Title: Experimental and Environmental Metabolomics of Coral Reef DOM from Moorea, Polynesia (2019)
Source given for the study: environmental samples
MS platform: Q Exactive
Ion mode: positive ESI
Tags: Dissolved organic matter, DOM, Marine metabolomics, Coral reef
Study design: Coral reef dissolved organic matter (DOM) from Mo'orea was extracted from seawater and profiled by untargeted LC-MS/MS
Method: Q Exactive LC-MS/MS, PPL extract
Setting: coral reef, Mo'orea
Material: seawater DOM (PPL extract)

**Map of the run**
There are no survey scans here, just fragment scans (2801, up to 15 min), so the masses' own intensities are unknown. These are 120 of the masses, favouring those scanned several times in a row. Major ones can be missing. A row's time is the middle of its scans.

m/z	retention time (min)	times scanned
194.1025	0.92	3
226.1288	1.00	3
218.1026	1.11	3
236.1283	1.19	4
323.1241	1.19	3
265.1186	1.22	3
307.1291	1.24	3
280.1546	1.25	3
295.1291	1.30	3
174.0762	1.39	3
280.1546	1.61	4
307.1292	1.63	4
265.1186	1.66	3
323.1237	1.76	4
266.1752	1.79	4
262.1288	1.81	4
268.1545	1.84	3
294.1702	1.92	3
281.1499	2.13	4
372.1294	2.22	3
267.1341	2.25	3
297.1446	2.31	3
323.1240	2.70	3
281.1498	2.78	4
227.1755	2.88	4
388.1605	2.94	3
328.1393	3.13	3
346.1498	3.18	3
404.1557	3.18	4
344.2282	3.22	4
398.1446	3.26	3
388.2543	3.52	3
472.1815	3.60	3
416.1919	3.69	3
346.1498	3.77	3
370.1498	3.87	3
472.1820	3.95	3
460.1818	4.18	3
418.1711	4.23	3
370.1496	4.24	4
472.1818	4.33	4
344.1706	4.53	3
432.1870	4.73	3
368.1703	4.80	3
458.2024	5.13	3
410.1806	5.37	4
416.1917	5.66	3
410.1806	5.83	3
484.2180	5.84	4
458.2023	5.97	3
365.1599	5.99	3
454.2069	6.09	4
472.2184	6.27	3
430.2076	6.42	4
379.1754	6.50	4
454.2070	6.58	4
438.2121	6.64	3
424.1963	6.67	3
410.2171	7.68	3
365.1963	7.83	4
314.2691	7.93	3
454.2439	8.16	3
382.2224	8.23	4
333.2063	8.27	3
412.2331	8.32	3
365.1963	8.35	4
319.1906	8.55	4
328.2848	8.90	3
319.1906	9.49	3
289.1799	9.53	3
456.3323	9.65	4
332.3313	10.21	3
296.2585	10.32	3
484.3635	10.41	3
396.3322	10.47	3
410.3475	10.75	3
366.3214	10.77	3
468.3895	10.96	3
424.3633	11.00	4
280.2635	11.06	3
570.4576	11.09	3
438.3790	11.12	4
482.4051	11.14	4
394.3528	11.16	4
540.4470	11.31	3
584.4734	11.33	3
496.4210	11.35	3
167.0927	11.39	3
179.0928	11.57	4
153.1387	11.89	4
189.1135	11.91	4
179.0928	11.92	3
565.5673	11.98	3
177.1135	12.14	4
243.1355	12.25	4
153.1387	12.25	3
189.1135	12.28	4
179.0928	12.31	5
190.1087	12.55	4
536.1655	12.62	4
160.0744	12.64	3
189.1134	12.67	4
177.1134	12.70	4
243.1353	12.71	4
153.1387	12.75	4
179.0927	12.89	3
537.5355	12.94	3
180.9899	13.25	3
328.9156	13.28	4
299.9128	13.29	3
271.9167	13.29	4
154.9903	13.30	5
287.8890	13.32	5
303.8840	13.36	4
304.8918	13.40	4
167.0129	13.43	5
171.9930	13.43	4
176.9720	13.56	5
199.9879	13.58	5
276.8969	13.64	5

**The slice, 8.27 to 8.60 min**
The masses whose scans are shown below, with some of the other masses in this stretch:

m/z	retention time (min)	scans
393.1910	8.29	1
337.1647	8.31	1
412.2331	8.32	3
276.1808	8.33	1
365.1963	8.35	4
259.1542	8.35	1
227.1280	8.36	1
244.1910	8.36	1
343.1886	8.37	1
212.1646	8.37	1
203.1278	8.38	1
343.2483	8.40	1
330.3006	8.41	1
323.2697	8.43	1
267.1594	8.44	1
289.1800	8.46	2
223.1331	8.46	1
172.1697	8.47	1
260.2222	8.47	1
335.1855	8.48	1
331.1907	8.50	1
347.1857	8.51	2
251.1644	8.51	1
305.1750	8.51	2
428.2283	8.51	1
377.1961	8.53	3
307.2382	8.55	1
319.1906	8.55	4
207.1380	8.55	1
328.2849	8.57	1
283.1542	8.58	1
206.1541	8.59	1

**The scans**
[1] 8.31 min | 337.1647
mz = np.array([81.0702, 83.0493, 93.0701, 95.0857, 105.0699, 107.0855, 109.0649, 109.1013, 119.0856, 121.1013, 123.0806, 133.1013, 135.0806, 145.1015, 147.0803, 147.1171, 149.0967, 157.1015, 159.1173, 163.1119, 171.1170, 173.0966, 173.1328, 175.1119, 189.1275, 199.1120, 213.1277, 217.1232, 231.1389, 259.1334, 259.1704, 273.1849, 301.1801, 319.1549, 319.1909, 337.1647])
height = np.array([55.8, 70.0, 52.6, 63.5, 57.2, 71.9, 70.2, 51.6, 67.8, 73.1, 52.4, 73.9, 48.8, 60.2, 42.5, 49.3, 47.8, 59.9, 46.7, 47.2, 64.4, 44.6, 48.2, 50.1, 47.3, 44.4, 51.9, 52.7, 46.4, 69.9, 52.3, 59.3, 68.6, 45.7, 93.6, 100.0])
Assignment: Best ion formula, uncertain: C18H25O6+. Estimated probability 0.88.
Annotated peaks:
- 81.0702 = C6H9+
- 83.0493 = C5H7O+
- 93.0701 = C7H9+
- 95.0857 = C7H11+
- 105.0699 = C8H9+
- 107.0855 = C8H11+
- 109.0649 = C7H9O+
- 109.1013 = C8H13+
- 119.0856 = C9H11+
- 121.1013 = C9H13+
- 123.0806 = C8H11O+
- 133.1013 = C10H13+
- 135.0806 = C9H11O+
- 145.1015 = C11H13+
- 147.0803 = C10H11O+
- 147.1171 = C11H15+
- 149.0967 = C10H13O+
- 157.1015 = C12H13+
- 159.1173 = C12H15+
- 163.1119 = C11H15O+
- 171.1170 = C13H15+
- 173.0966 = C12H13O+
- 173.1328 = C13H17+
- 175.1119 = C12H15O+
- 189.1275 = C13H17O+
- 199.1120 = C14H15O+
- 213.1277 = C15H17O+
- 217.1232 = C14H17O2+
- 231.1389 = C15H19O2+
- 259.1334 = C16H19O3+ loss of C2H6O3
- 259.1704 = C17H23O2+ loss of CH2O4
- 319.1549 = C18H23O5+ loss of H2O
- 337.1647 = C18H25O6+ precursor

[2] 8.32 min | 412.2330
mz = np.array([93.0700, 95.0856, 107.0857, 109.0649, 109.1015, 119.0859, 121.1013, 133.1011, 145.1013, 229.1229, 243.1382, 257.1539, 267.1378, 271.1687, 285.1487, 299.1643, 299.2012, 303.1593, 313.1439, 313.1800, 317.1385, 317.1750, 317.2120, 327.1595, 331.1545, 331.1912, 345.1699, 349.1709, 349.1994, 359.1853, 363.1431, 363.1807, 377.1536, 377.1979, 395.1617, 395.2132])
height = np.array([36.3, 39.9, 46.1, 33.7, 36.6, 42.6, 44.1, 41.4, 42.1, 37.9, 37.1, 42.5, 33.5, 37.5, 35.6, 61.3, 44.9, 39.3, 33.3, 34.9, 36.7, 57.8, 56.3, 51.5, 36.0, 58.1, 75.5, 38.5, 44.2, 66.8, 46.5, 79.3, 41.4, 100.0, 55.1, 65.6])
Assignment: C21H34NO7+; most likely C21H30O7 as [M+NH4]+. No structure assigned. Estimated probability 0.97.
Annotated peaks:
- 93.0700 = C7H9+
- 95.0856 = C7H11+
- 107.0857 = C8H11+
- 109.0649 = C7H9O+
- 109.1015 = C8H13+
- 119.0859 = C9H11+
- 121.1013 = C9H13+
- 133.1011 = C10H13+
- 145.1013 = C11H13+
- 267.1378 = C18H19O2+
- 271.1687 = C18H23O2+
- 285.1487 = C18H21O3+
- 299.1643 = C19H23O3+
- 299.2012 = C20H27O2+
- 303.1593 = C18H23O4+
- 313.1439 = C19H21O4+
- 313.1800 = C20H25O3+
- 317.1385 = C18H21O5+
- 317.1750 = C19H25O4+
- 317.2120 = C20H29O3+ loss of CH5NO4
- 327.1595 = C20H23O4+
- 331.1545 = C19H23O5+
- 331.1912 = C20H27O4+
- 345.1699 = C20H25O5+
- 359.1853 = C21H27O5+ loss of 2 H2O + NH3
- 363.1807 = C20H27O6+

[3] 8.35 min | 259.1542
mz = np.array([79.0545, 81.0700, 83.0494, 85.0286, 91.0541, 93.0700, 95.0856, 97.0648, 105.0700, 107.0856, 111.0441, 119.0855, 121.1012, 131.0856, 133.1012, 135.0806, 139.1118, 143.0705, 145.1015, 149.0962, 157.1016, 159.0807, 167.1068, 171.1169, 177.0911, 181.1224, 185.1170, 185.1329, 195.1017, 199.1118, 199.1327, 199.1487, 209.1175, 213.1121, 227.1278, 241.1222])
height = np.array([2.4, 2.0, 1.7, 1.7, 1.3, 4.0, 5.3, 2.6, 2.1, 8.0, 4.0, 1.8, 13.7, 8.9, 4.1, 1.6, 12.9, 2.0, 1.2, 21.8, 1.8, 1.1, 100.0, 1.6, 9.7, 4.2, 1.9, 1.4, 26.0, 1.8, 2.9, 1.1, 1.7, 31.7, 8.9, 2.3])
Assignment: Tentatively dimethyl 4-oxoundecanedioate, COC(=O)CCCCCCC(=O)CCC(=O)OC or a related isomer (C13H22O5, [M+H]+). Estimated probability 0.51.
Chance of each structure for C13H22O5 [M+H]+:
- dimethyl 4-oxoundecanedioate, COC(=O)CCCCCCC(=O)CCC(=O)OC 0.14
- something else 0.86
Annotated peaks:
- 95.0856 = C7H11+
- 107.0856 = C8H11+
- 111.0441 = C6H7O2+
- 121.1012 = C9H13+
- 131.0856 = C10H11+
- 133.1012 = C10H13+
- 139.1118 = C9H15O+
- 149.0962 = C10H13O+
- 167.1068 = C10H15O2+ loss of C3H8O3
- 177.0911 = C11H13O2+
- 181.1224 = C11H17O2+ loss of C2H6O3
- 195.1017 = C11H15O3+
- 213.1121 = C11H17O4+ loss of C2H6O
- 227.1278 = C12H19O4+ loss of CH4O

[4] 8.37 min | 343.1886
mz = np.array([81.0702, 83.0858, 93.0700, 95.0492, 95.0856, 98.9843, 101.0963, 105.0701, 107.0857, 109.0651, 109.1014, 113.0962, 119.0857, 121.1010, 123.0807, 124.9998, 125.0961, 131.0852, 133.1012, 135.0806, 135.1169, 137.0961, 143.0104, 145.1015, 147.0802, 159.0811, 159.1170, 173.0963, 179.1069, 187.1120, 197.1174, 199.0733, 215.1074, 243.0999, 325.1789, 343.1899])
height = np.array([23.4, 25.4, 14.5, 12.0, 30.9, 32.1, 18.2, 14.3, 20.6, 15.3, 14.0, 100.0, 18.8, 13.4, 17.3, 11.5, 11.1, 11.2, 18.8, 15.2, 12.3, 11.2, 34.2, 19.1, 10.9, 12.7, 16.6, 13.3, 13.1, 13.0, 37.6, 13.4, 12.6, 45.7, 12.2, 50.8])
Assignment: Best ion formula, uncertain: C14H32O7P+. Estimated probability 0.75.
Annotated peaks:
- 81.0702 = C6H9+
- 83.0858 = C6H11+
- 93.0700 = C7H9+
- 95.0492 = C6H7O+
- 95.0856 = C7H11+
- 98.9843 = H4O4P+
- 101.0963 = C6H13O+
- 105.0701 = C8H9+
- 107.0857 = C8H11+
- 109.0651 = C7H9O+
- 109.1014 = C8H13+
- 113.0962 = C7H13O+
- 119.0857 = C9H11+
- 121.1010 = C9H13+
- 123.0807 = C8H11O+
- 124.9998 = C2H6O4P+
- 125.0961 = C8H13O+
- 131.0852 = C10H11+
- 133.1012 = C10H13+
- 135.0806 = C9H11O+
- 135.1169 = C10H15+
- 137.0961 = C9H13O+
- 143.0104 = C2H8O5P+
- 145.1015 = C11H13+
- 147.0802 = C10H11O+
- 159.0811 = C11H11O+
- 159.1170 = C12H15+
- 173.0963 = C12H13O+
- 179.1069 = C11H15O2+
- 187.1120 = C13H15O+
- 197.1174 = C11H17O3+
- 199.0733 = C6H16O5P+
- 243.0999 = C8H20O6P+
- 343.1899 = C14H32O7P+ precursor

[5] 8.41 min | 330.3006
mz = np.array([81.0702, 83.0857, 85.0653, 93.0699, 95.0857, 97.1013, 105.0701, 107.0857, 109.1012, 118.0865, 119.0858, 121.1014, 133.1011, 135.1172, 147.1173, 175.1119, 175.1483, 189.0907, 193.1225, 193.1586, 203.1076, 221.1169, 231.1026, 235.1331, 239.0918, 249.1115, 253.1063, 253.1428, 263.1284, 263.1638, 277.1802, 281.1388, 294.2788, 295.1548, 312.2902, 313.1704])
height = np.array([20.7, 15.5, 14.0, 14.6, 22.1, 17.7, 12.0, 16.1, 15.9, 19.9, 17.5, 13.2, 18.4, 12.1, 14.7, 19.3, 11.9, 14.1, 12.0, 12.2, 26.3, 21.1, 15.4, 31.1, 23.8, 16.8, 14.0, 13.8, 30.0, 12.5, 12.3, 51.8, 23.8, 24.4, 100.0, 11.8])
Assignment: Losses from the precursor: H2O to 312.2902, 2 H2O to 294.2788. Fragments with one fitting formula: 121.1014 C9H13+, 119.0858 C9H11+, 118.0865 C5H12NO2+, 109.1012 C8H13+, 107.0857 C8H11+, 105.0701 C8H9+, 97.1013 C7H13+, 95.0857 C7H11+, 93.0699 C7H9+, 85.0653 C5H9O+, 83.0857 C6H11+, 81.0702 C6H9+. Formula: undetermined. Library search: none.

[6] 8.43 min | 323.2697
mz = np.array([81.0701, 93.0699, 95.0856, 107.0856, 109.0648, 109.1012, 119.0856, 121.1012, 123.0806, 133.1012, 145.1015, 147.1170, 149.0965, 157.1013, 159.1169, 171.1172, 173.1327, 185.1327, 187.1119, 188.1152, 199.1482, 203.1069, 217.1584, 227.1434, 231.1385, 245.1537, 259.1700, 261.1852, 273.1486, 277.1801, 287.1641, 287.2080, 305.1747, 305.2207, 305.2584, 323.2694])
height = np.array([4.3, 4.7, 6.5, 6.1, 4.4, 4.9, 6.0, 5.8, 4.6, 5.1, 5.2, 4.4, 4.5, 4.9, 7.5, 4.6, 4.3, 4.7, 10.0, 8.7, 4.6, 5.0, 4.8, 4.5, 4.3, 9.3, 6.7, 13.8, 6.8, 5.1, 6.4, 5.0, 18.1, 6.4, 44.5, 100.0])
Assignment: Best ion formula, uncertain: C19H35N2O2+.

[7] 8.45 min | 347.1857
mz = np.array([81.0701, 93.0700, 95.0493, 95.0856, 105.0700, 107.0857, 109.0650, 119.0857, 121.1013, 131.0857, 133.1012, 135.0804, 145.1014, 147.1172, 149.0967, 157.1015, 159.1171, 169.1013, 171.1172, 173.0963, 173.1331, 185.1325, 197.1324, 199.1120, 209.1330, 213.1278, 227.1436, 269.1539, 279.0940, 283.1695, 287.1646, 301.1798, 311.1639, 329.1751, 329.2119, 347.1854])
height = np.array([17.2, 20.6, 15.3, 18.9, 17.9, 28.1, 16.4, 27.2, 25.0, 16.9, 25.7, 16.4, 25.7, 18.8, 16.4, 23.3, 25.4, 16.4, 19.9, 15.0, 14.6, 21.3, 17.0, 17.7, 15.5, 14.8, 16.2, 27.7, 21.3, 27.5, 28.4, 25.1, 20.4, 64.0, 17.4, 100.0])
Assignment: Ion formula C20H27O5+; adduct and structure open. Estimated probability 1.00.
Annotated peaks:
- 81.0701 = C6H9+
- 93.0700 = C7H9+
- 95.0493 = C6H7O+
- 95.0856 = C7H11+
- 105.0700 = C8H9+
- 107.0857 = C8H11+
- 109.0650 = C7H9O+
- 119.0857 = C9H11+
- 121.1013 = C9H13+
- 131.0857 = C10H11+
- 133.1012 = C10H13+
- 135.0804 = C9H11O+
- 145.1014 = C11H13+
- 147.1172 = C11H15+
- 149.0967 = C10H13O+
- 157.1015 = C12H13+
- 159.1171 = C12H15+
- 169.1013 = C13H13+
- 171.1172 = C13H15+
- 173.0963 = C12H13O+
- 173.1331 = C13H17+
- 185.1325 = C14H17+
- 197.1324 = C15H17+
- 199.1120 = C14H15O+
- 209.1330 = C16H17+
- 213.1278 = C15H17O+
- 227.1436 = C16H19O+
- 269.1539 = C18H21O2+ loss of C2H6O3
- 283.1695 = C19H23O2+ loss of CH2O2 + H2O
- 287.1646 = C18H23O3+ loss of C2H4O2
- 301.1798 = C19H25O3+ loss of CH2O2
- 311.1639 = C20H23O3+ loss of 2 H2O
- 329.1751 = C20H25O4+ loss of H2O
- 347.1854 = C20H27O5+ precursor

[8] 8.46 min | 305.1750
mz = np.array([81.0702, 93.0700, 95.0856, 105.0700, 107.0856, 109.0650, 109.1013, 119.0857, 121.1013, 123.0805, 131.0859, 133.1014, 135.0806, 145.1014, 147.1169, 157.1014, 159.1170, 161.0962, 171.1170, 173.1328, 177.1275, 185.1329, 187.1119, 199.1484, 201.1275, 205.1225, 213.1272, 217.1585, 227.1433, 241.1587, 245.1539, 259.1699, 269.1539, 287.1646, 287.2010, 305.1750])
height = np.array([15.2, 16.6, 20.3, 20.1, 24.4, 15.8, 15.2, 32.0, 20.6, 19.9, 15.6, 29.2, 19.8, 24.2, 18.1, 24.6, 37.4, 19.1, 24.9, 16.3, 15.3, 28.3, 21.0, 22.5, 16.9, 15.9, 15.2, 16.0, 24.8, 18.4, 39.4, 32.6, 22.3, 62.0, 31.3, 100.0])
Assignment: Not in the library, but it fragments like parthenolide (C=C1C(=O)OC2C1CCC(C)=CCCC1(C)OC21) offset by +56.0262 = +C3H4O. 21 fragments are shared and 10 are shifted. So [M+H]+ of C18H24O4. The scaffold is a hypothesis.
Annotated peaks:
- 81.0702 = C6H9+
- 93.0700 = C7H9+
- 95.0856 = C7H11+
- 105.0700 = C8H9+
- 107.0856 = C8H11+
- 109.0650 = C7H9O+
- 109.1013 = C8H13+
- 119.0857 = C9H11+
- 121.1013 = C9H13+
- 123.0805 = C8H11O+
- 131.0859 = C10H11+
- 133.1014 = C10H13+
- 135.0806 = C9H11O+
- 145.1014 = C11H13+
- 147.1169 = C11H15+
- 157.1014 = C12H13+
- 159.1170 = C12H15+
- 161.0962 = C11H13O+
- 171.1170 = C13H15+
- 177.1275 = C12H17O+
- 185.1329 = C14H17+
- 187.1119 = C13H15O+
- 201.1275 = C14H17O+
- 213.1272 = C15H17O+ loss of C3H8O3
- 217.1585 = C15H21O+ loss of C3H4O3
- 227.1433 = C16H19O+ loss of C2H6O3
- 241.1587 = C17H21O+ loss of CH2O2 + H2O
- 245.1539 = C16H21O2+ loss of C2H4O2
- 259.1699 = C17H23O2+ loss of CH2O2
- 269.1539 = C18H21O2+ loss of 2 H2O
- 287.1646 = C18H23O3+ loss of H2O
- 305.1750 = C18H25O4+ precursor

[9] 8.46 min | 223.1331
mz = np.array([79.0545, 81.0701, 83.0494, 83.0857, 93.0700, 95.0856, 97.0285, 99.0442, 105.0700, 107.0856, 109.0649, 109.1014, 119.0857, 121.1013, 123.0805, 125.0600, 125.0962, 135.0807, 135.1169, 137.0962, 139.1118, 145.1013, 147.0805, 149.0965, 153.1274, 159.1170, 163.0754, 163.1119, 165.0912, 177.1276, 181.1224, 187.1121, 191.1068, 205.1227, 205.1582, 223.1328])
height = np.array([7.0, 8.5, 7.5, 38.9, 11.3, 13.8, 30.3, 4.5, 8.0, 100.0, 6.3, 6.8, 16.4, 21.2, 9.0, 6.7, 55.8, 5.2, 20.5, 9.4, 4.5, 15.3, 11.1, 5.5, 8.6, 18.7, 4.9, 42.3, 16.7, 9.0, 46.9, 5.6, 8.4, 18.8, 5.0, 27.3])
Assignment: Ion formula C13H19O3+; adduct and structure open. Estimated probability 1.00.
Annotated peaks:
- 79.0545 = C6H7+
- 81.0701 = C6H9+
- 83.0494 = C5H7O+
- 83.0857 = C6H11+
- 93.0700 = C7H9+
- 95.0856 = C7H11+
- 97.0285 = C5H5O2+
- 99.0442 = C5H7O2+
- 105.0700 = C8H9+
- 107.0856 = C8H11+
- 109.0649 = C7H9O+
- 109.1014 = C8H13+
- 119.0857 = C9H11+
- 121.1013 = C9H13+
- 123.0805 = C8H11O+
- 125.0600 = C7H9O2+ loss of C6H10O
- 125.0962 = C8H13O+ loss of C5H6O2
- 135.0807 = C9H11O+ loss of C4H8O2
- 135.1169 = C10H15+ loss of C3H4O3
- 137.0962 = C9H13O+ loss of C4H6O2
- 139.1118 = C9H15O+ loss of C4H4O2
- 145.1013 = C11H13+ loss of C2H6O3
- 147.0805 = C10H11O+ loss of C3H8O2
- 149.0965 = C10H13O+ loss of C3H6O2
- 153.1274 = C10H17O+ loss of C3H2O2
- 159.1170 = C12H15+ loss of CH2O2 + H2O
- 163.0754 = C10H11O2+ loss of C3H8O
- 163.1119 = C11H15O+ loss of C2H4O2
- 165.0912 = C10H13O2+ loss of C3H6O
- 177.1276 = C12H17O+ loss of CH2O2
- 181.1224 = C11H17O2+ loss of C2H2O
- 187.1121 = C13H15O+ loss of 2 H2O
- 191.1068 = C12H15O2+ loss of CH4O
- 205.1227 = C13H17O2+ loss of H2O
- 223.1328 = C13H19O3+ precursor

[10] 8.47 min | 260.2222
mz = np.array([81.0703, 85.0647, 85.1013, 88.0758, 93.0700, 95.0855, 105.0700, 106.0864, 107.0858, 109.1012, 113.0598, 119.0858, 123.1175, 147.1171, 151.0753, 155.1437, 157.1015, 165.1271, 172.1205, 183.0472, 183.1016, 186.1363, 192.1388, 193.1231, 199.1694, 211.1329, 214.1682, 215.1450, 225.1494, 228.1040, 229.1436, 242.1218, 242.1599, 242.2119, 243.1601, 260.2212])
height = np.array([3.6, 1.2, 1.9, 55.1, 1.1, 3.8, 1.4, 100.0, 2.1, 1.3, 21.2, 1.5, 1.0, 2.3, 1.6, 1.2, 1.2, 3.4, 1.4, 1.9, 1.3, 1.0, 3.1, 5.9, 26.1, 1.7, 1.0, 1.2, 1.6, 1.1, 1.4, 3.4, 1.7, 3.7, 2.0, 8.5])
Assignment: [M+H]+ of C14H29NO3; best candidate, uncertain: N,N-bis(2-hydroxyethyl)decanamide, CCCCCCCCCC(=O)N(CCO)CCO. Estimated probability 0.57.
Chance of each structure for C14H29NO3 [M+H]+:
- N,N-bis(2-hydroxyethyl)decanamide, CCCCCCCCCC(=O)N(CCO)CCO 0.57
- something else 0.43
Annotated peaks:
- 88.0758 = C4H10NO+
- 106.0864 = C4H12NO2+
- 113.0598 = C6H9O2+
- 199.1694 = C12H23O2+ loss of C2H7NO
- 260.2212 = C14H30NO3+ precursor

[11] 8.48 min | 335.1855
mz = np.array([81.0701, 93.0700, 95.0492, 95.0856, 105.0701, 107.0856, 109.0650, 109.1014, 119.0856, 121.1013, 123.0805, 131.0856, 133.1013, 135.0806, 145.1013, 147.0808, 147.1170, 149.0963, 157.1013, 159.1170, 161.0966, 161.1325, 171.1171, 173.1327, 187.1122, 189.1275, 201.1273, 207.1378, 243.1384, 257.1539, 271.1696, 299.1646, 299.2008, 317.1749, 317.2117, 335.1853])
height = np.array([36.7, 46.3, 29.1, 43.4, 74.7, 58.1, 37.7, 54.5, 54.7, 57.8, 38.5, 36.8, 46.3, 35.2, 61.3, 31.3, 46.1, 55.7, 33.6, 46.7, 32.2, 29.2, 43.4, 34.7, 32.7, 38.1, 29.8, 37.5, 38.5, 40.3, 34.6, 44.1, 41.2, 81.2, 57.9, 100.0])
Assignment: Ion formula C19H27O5+; adduct and structure open. Estimated probability 0.97.
Annotated peaks:
- 81.0701 = C6H9+
- 93.0700 = C7H9+
- 95.0492 = C6H7O+
- 95.0856 = C7H11+
- 105.0701 = C8H9+
- 107.0856 = C8H11+
- 109.0650 = C7H9O+
- 109.1014 = C8H13+
- 119.0856 = C9H11+
- 121.1013 = C9H13+
- 123.0805 = C8H11O+
- 131.0856 = C10H11+
- 133.1013 = C10H13+
- 135.0806 = C9H11O+
- 145.1013 = C11H13+
- 147.0808 = C10H11O+
- 147.1170 = C11H15+
- 149.0963 = C10H13O+
- 157.1013 = C12H13+
- 159.1170 = C12H15+
- 161.0966 = C11H13O+
- 161.1325 = C12H17+
- 171.1171 = C13H15+
- 173.1327 = C13H17+
- 187.1122 = C13H15O+
- 189.1275 = C13H17O+
- 201.1273 = C14H17O+
- 207.1378 = C13H19O2+
- 243.1384 = C16H19O2+ loss of C3H8O3
- 257.1539 = C17H21O2+ loss of C2H6O3
- 271.1696 = C18H23O2+ loss of CH2O2 + H2O
- 299.1646 = C19H23O3+ loss of 2 H2O
- 317.1749 = C19H25O4+ loss of H2O
- 335.1853 = C19H27O5+ precursor

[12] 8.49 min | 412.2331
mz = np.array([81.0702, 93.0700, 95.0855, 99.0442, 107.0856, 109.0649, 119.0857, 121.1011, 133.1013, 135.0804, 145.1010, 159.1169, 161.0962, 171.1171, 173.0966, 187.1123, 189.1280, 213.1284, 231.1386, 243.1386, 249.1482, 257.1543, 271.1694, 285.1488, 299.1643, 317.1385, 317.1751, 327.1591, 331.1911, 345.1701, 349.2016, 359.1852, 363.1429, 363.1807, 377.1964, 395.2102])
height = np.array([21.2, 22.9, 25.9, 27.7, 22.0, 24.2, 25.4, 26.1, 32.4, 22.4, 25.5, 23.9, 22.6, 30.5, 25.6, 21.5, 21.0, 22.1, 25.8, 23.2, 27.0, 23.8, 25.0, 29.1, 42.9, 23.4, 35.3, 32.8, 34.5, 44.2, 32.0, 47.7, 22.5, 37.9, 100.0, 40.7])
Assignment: C21H34NO7+; most likely C21H30O7 as [M+NH4]+. No structure assigned. Estimated probability 0.97.
Annotated peaks:
- 81.0702 = C6H9+
- 93.0700 = C7H9+
- 95.0855 = C7H11+
- 99.0442 = C5H7O2+
- 107.0856 = C8H11+
- 109.0649 = C7H9O+
- 119.0857 = C9H11+
- 121.1011 = C9H13+
- 133.1013 = C10H13+
- 135.0804 = C9H11O+
- 145.1010 = C11H13+
- 159.1169 = C12H15+
- 161.0962 = C11H13O+
- 171.1171 = C13H15+
- 173.0966 = C12H13O+
- 187.1123 = C13H15O+
- 189.1280 = C13H17O+
- 213.1284 = C15H17O+
- 231.1386 = C15H19O2+
- 249.1482 = C15H21O3+
- 271.1694 = C18H23O2+
- 285.1488 = C18H21O3+
- 299.1643 = C19H23O3+
- 317.1385 = C18H21O5+
- 317.1751 = C19H25O4+
- 327.1591 = C20H23O4+
- 331.1911 = C20H27O4+
- 345.1701 = C20H25O5+
- 349.2016 = C20H29O5+ loss of CH5NO2
- 359.1852 = C21H27O5+ loss of 2 H2O + NH3
- 363.1807 = C20H27O6+
- 377.1964 = C21H29O6+ loss of H2O + NH3

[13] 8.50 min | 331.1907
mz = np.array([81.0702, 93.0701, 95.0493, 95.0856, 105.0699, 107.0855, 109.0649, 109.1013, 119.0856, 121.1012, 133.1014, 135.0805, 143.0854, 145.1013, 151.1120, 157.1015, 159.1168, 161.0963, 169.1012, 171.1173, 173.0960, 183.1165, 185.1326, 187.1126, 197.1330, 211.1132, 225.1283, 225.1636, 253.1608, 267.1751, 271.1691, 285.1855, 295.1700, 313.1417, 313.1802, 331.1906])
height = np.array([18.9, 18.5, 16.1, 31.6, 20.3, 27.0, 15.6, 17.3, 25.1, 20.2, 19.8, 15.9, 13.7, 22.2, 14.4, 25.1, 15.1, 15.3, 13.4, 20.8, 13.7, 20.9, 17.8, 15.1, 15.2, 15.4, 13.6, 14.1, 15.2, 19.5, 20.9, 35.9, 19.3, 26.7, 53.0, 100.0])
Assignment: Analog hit: 3,8,12,16-tetramethyl-7,18-dioxatricyclo[13.3.0.06,8]octadeca-2,11,15-trien-17-one | CC1=CCCC2(C)OC2CCC(C)=CC2OC(=O)C(C)=C2CC1 | [M+H]+ | delta +13.9793 | +O -H2. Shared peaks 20, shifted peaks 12. Likely C20H26O4, observed as [M+H]+. The link is tentative.
Annotated peaks:
- 81.0702 = C6H9+
- 93.0701 = C7H9+
- 95.0493 = C6H7O+
- 95.0856 = C7H11+
- 105.0699 = C8H9+
- 107.0855 = C8H11+
- 109.0649 = C7H9O+
- 109.1013 = C8H13+
- 119.0856 = C9H11+
- 121.1012 = C9H13+
- 133.1014 = C10H13+
- 135.0805 = C9H11O+
- 145.1013 = C11H13+
- 151.1120 = C10H15O+
- 157.1015 = C12H13+
- 159.1168 = C12H15+
- 161.0963 = C11H13O+
- 171.1173 = C13H15+
- 173.0960 = C12H13O+
- 183.1165 = C14H15+
- 185.1326 = C14H17+
- 187.1126 = C13H15O+
- 197.1330 = C15H17+
- 225.1283 = C16H17O+
- 267.1751 = C19H23O+ loss of CH2O2 + H2O
- 271.1691 = C18H23O2+ loss of C2H4O2
- 285.1855 = C19H25O2+ loss of CH2O2
- 295.1700 = C20H23O2+ loss of 2 H2O
- 313.1802 = C20H25O3+ loss of H2O
- 331.1906 = C20H27O4+ precursor

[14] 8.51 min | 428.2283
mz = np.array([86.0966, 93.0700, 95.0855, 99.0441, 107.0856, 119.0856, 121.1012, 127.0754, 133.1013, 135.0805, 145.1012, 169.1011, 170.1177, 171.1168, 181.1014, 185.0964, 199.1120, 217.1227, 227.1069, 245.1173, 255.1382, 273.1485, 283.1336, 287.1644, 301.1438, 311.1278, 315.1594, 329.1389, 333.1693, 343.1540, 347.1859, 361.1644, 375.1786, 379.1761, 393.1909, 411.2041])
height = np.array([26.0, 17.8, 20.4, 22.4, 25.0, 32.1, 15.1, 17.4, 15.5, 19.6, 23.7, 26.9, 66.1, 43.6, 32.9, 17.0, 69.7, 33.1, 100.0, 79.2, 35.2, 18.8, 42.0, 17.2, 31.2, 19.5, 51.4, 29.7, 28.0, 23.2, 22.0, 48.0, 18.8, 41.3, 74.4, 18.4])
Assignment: Ion formula C21H34NO8+; adduct and structure open. Estimated probability 1.00.
Annotated peaks:
- 93.0700 = C7H9+
- 95.0855 = C7H11+
- 99.0441 = C5H7O2+
- 107.0856 = C8H11+
- 119.0856 = C9H11+
- 121.1012 = C9H13+
- 127.0754 = C7H11O2+
- 133.1013 = C10H13+
- 135.0805 = C9H11O+
- 145.1012 = C11H13+
- 169.1011 = C13H13+
- 170.1177 = C9H16NO2+
- 171.1168 = C13H15+
- 181.1014 = C14H13+
- 185.0964 = C13H13O+
- 199.1120 = C14H15O+
- 217.1227 = C14H17O2+
- 227.1069 = C15H15O2+
- 283.1336 = C18H19O3+
- 287.1644 = C18H23O3+
- 301.1438 = C18H21O4+
- 311.1278 = C19H19O4+
- 315.1594 = C19H23O4+
- 329.1389 = C19H21O5+
- 333.1693 = C19H25O5+
- 343.1540 = C20H23O5+
- 347.1859 = C20H27O5+
- 361.1644 = C20H25O6+
- 379.1761 = C20H27O7+
- 393.1909 = C21H29O7+ loss of H2O + NH3

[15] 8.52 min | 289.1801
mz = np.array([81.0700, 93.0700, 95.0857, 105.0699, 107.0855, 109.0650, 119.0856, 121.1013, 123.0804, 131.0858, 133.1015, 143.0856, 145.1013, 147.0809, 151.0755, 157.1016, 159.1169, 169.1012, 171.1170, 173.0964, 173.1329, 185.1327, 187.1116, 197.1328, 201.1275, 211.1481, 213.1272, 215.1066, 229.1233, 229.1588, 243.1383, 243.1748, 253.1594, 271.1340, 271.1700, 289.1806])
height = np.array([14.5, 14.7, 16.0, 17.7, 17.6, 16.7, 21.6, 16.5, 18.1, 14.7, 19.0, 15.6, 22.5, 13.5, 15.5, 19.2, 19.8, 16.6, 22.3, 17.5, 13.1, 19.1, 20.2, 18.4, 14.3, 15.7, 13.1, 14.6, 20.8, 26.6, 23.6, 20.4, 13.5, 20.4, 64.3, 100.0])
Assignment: Ion formula C18H25O3+; adduct and structure open. Estimated probability 1.00.
Annotated peaks:
- 81.0700 = C6H9+
- 93.0700 = C7H9+
- 95.0857 = C7H11+
- 105.0699 = C8H9+
- 107.0855 = C8H11+
- 109.0650 = C7H9O+
- 119.0856 = C9H11+
- 121.1013 = C9H13+
- 123.0804 = C8H11O+
- 131.0858 = C10H11+
- 133.1015 = C10H13+
- 143.0856 = C11H11+
- 145.1013 = C11H13+
- 147.0809 = C10H11O+
- 151.0755 = C9H11O2+
- 157.1016 = C12H13+
- 159.1169 = C12H15+
- 169.1012 = C13H13+
- 171.1170 = C13H15+
- 173.0964 = C12H13O+
- 173.1329 = C13H17+
- 185.1327 = C14H17+
- 187.1116 = C13H15O+
- 197.1328 = C15H17+ loss of C3H8O3
- 201.1275 = C14H17O+ loss of C4H8O2
- 211.1481 = C16H19+ loss of C2H6O3
- 213.1272 = C15H17O+ loss of C3H8O2
- 215.1066 = C14H15O2+ loss of C4H10O
- 229.1233 = C15H17O2+ loss of C3H8O
- 229.1588 = C16H21O+ loss of C2H4O2
- 243.1383 = C16H19O2+ loss of C2H6O
- 243.1748 = C17H23O+ loss of CH2O2
- 253.1594 = C18H21O+ loss of 2 H2O
- 271.1700 = C18H23O2+ loss of H2O
- 289.1806 = C18H25O3+ precursor

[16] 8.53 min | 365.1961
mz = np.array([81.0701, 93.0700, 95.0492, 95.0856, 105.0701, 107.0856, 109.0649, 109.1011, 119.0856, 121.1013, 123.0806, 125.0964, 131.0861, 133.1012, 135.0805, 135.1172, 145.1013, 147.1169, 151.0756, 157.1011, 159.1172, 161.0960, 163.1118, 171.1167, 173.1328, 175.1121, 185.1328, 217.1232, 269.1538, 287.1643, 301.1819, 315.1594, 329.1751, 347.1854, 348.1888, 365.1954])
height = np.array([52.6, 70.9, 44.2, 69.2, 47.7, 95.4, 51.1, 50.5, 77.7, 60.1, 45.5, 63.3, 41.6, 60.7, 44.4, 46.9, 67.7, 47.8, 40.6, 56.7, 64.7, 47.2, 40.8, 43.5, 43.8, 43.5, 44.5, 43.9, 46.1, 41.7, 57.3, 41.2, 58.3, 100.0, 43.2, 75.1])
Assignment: C20H29O6+; most likely C20H28O6 as [M+H]+. No structure assigned. Estimated probability 0.95.
Annotated peaks:
- 81.0701 = C6H9+
- 93.0700 = C7H9+
- 95.0492 = C6H7O+
- 95.0856 = C7H11+
- 105.0701 = C8H9+
- 107.0856 = C8H11+
- 109.0649 = C7H9O+
- 109.1011 = C8H13+
- 119.0856 = C9H11+
- 121.1013 = C9H13+
- 123.0806 = C8H11O+
- 125.0964 = C8H13O+
- 131.0861 = C10H11+
- 133.1012 = C10H13+
- 135.0805 = C9H11O+
- 135.1172 = C10H15+
- 145.1013 = C11H13+
- 147.1169 = C11H15+
- 151.0756 = C9H11O2+
- 157.1011 = C12H13+
- 159.1172 = C12H15+
- 161.0960 = C11H13O+
- 163.1118 = C11H15O+
- 171.1167 = C13H15+
- 173.1328 = C13H17+
- 175.1121 = C12H15O+
- 185.1328 = C14H17+
- 217.1232 = C14H17O2+
- 269.1538 = C18H21O2+
- 287.1643 = C18H23O3+ loss of C2H6O3
- 315.1594 = C19H23O4+
- 329.1751 = C20H25O4+ loss of 2 H2O
- 347.1854 = C20H27O5+ loss of H2O
- 365.1954 = C20H29O6+ precursor

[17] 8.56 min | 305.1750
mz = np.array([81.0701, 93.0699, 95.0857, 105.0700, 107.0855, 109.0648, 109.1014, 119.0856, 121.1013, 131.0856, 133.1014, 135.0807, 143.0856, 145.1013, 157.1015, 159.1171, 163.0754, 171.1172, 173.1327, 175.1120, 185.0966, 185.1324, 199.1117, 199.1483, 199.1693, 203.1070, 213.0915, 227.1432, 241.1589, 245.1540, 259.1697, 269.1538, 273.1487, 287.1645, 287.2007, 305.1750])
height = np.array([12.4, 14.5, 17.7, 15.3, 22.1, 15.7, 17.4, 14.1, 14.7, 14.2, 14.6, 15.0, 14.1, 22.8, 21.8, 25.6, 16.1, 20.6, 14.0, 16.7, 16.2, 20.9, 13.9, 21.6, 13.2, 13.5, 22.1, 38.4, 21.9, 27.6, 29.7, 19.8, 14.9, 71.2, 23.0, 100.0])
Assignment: Ion formula C18H25O4+; adduct and structure open. Estimated probability 1.00.
Annotated peaks:
- 81.0701 = C6H9+
- 93.0699 = C7H9+
- 95.0857 = C7H11+
- 105.0700 = C8H9+
- 107.0855 = C8H11+
- 109.0648 = C7H9O+
- 109.1014 = C8H13+
- 119.0856 = C9H11+
- 121.1013 = C9H13+
- 131.0856 = C10H11+
- 133.1014 = C10H13+
- 135.0807 = C9H11O+
- 143.0856 = C11H11+
- 145.1013 = C11H13+
- 157.1015 = C12H13+
- 159.1171 = C12H15+
- 163.0754 = C10H11O2+
- 171.1172 = C13H15+
- 173.1327 = C13H17+
- 175.1120 = C12H15O+
- 185.0966 = C13H13O+
- 185.1324 = C14H17+
- 199.1117 = C14H15O+
- 199.1483 = C15H19+
- 203.1070 = C13H15O2+
- 227.1432 = C16H19O+ loss of C2H6O3
- 241.1589 = C17H21O+ loss of CH2O2 + H2O
- 245.1540 = C16H21O2+ loss of C2H4O2
- 259.1697 = C17H23O2+ loss of CH2O2
- 269.1538 = C18H21O2+ loss of 2 H2O
- 273.1487 = C17H21O3+ loss of CH4O
- 287.1645 = C18H23O3+ loss of H2O
- 305.1750 = C18H25O4+ precursor

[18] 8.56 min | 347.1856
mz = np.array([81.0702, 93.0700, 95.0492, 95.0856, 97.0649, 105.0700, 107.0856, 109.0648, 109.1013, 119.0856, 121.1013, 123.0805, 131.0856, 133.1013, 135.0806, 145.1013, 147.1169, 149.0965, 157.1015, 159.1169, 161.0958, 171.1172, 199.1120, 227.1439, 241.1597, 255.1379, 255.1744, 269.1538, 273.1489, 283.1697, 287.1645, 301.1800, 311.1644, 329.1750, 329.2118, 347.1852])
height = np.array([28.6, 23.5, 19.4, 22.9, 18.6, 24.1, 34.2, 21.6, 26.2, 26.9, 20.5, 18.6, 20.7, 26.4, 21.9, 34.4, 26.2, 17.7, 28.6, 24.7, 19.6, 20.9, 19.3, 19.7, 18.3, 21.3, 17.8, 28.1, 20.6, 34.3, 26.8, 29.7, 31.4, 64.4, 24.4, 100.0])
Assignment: Ion formula C20H27O5+; adduct and structure open. Estimated probability 1.00.
Annotated peaks:
- 81.0702 = C6H9+
- 93.0700 = C7H9+
- 95.0492 = C6H7O+
- 95.0856 = C7H11+
- 97.0649 = C6H9O+
- 105.0700 = C8H9+
- 107.0856 = C8H11+
- 109.0648 = C7H9O+
- 109.1013 = C8H13+
- 119.0856 = C9H11+
- 121.1013 = C9H13+
- 123.0805 = C8H11O+
- 131.0856 = C10H11+
- 133.1013 = C10H13+
- 135.0806 = C9H11O+
- 145.1013 = C11H13+
- 147.1169 = C11H15+
- 149.0965 = C10H13O+
- 157.1015 = C12H13+
- 159.1169 = C12H15+
- 161.0958 = C11H13O+
- 171.1172 = C13H15+
- 199.1120 = C14H15O+
- 227.1439 = C16H19O+
- 241.1597 = C17H21O+
- 255.1379 = C17H19O2+ loss of C3H8O3
- 255.1744 = C18H23O+ loss of C2H4O4
- 269.1538 = C18H21O2+ loss of C2H6O3
- 273.1489 = C17H21O3+ loss of C3H6O2
- 283.1697 = C19H23O2+ loss of CH2O2 + H2O
- 287.1645 = C18H23O3+ loss of C2H4O2
- 301.1800 = C19H25O3+ loss of CH2O2
- 311.1644 = C20H23O3+ loss of 2 H2O
- 329.1750 = C20H25O4+ loss of H2O
- 347.1852 = C20H27O5+ precursor

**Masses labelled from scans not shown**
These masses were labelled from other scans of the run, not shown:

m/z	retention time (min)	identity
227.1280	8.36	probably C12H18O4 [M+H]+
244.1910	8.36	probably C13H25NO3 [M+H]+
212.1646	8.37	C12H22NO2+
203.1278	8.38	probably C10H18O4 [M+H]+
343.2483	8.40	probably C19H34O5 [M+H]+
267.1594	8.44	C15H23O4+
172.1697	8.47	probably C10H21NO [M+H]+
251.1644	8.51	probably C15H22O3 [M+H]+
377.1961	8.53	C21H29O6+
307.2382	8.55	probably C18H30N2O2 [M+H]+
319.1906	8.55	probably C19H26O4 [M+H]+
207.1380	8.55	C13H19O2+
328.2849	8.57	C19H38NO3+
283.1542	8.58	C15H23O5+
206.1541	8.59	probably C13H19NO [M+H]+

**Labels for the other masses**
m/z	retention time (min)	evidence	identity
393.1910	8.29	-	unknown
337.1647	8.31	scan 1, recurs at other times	tentatively C18H25O6+ (perhaps background, or a peak's tail)
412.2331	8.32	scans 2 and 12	probably C21H30O7 [M+NH4]+
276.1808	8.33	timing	probably [M+NH4]+ of the molecule that gives 259.1542 (tentatively dimethyl 4-oxoundecanedioate or an isomer)
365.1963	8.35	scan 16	probably C20H28O6 [M+H]+
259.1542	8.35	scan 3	tentatively dimethyl 4-oxoundecanedioate or an isomer, C13H22O5 [M+H]+
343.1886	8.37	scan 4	tentatively C14H32O7P+
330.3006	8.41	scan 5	unknown
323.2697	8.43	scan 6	tentatively C19H35N2O2+
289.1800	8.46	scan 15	C18H25O3+
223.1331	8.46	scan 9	C13H19O3+
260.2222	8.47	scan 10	tentatively N,N-bis(2-hydroxyethyl)decanamide, C14H29NO3 [M+H]+, usually a lab contaminant
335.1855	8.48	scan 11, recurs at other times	C19H27O5+ (perhaps background, or a peak's tail)
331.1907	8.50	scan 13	probably C20H26O4 [M+H]+
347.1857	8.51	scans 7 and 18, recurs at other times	C20H27O5+ (perhaps background, or a peak's tail)
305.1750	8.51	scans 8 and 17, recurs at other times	probably C18H24O4 [M+H]+ (perhaps background, or a peak's tail)
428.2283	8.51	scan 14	C21H34NO8+

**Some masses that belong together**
- At 8.35 min, 2 masses probably come from one molecule, tentatively dimethyl 4-oxoundecanedioate or an isomer (C13H22O5): 259.1542 [M+H]+ and 276.1808 [M+NH4]+.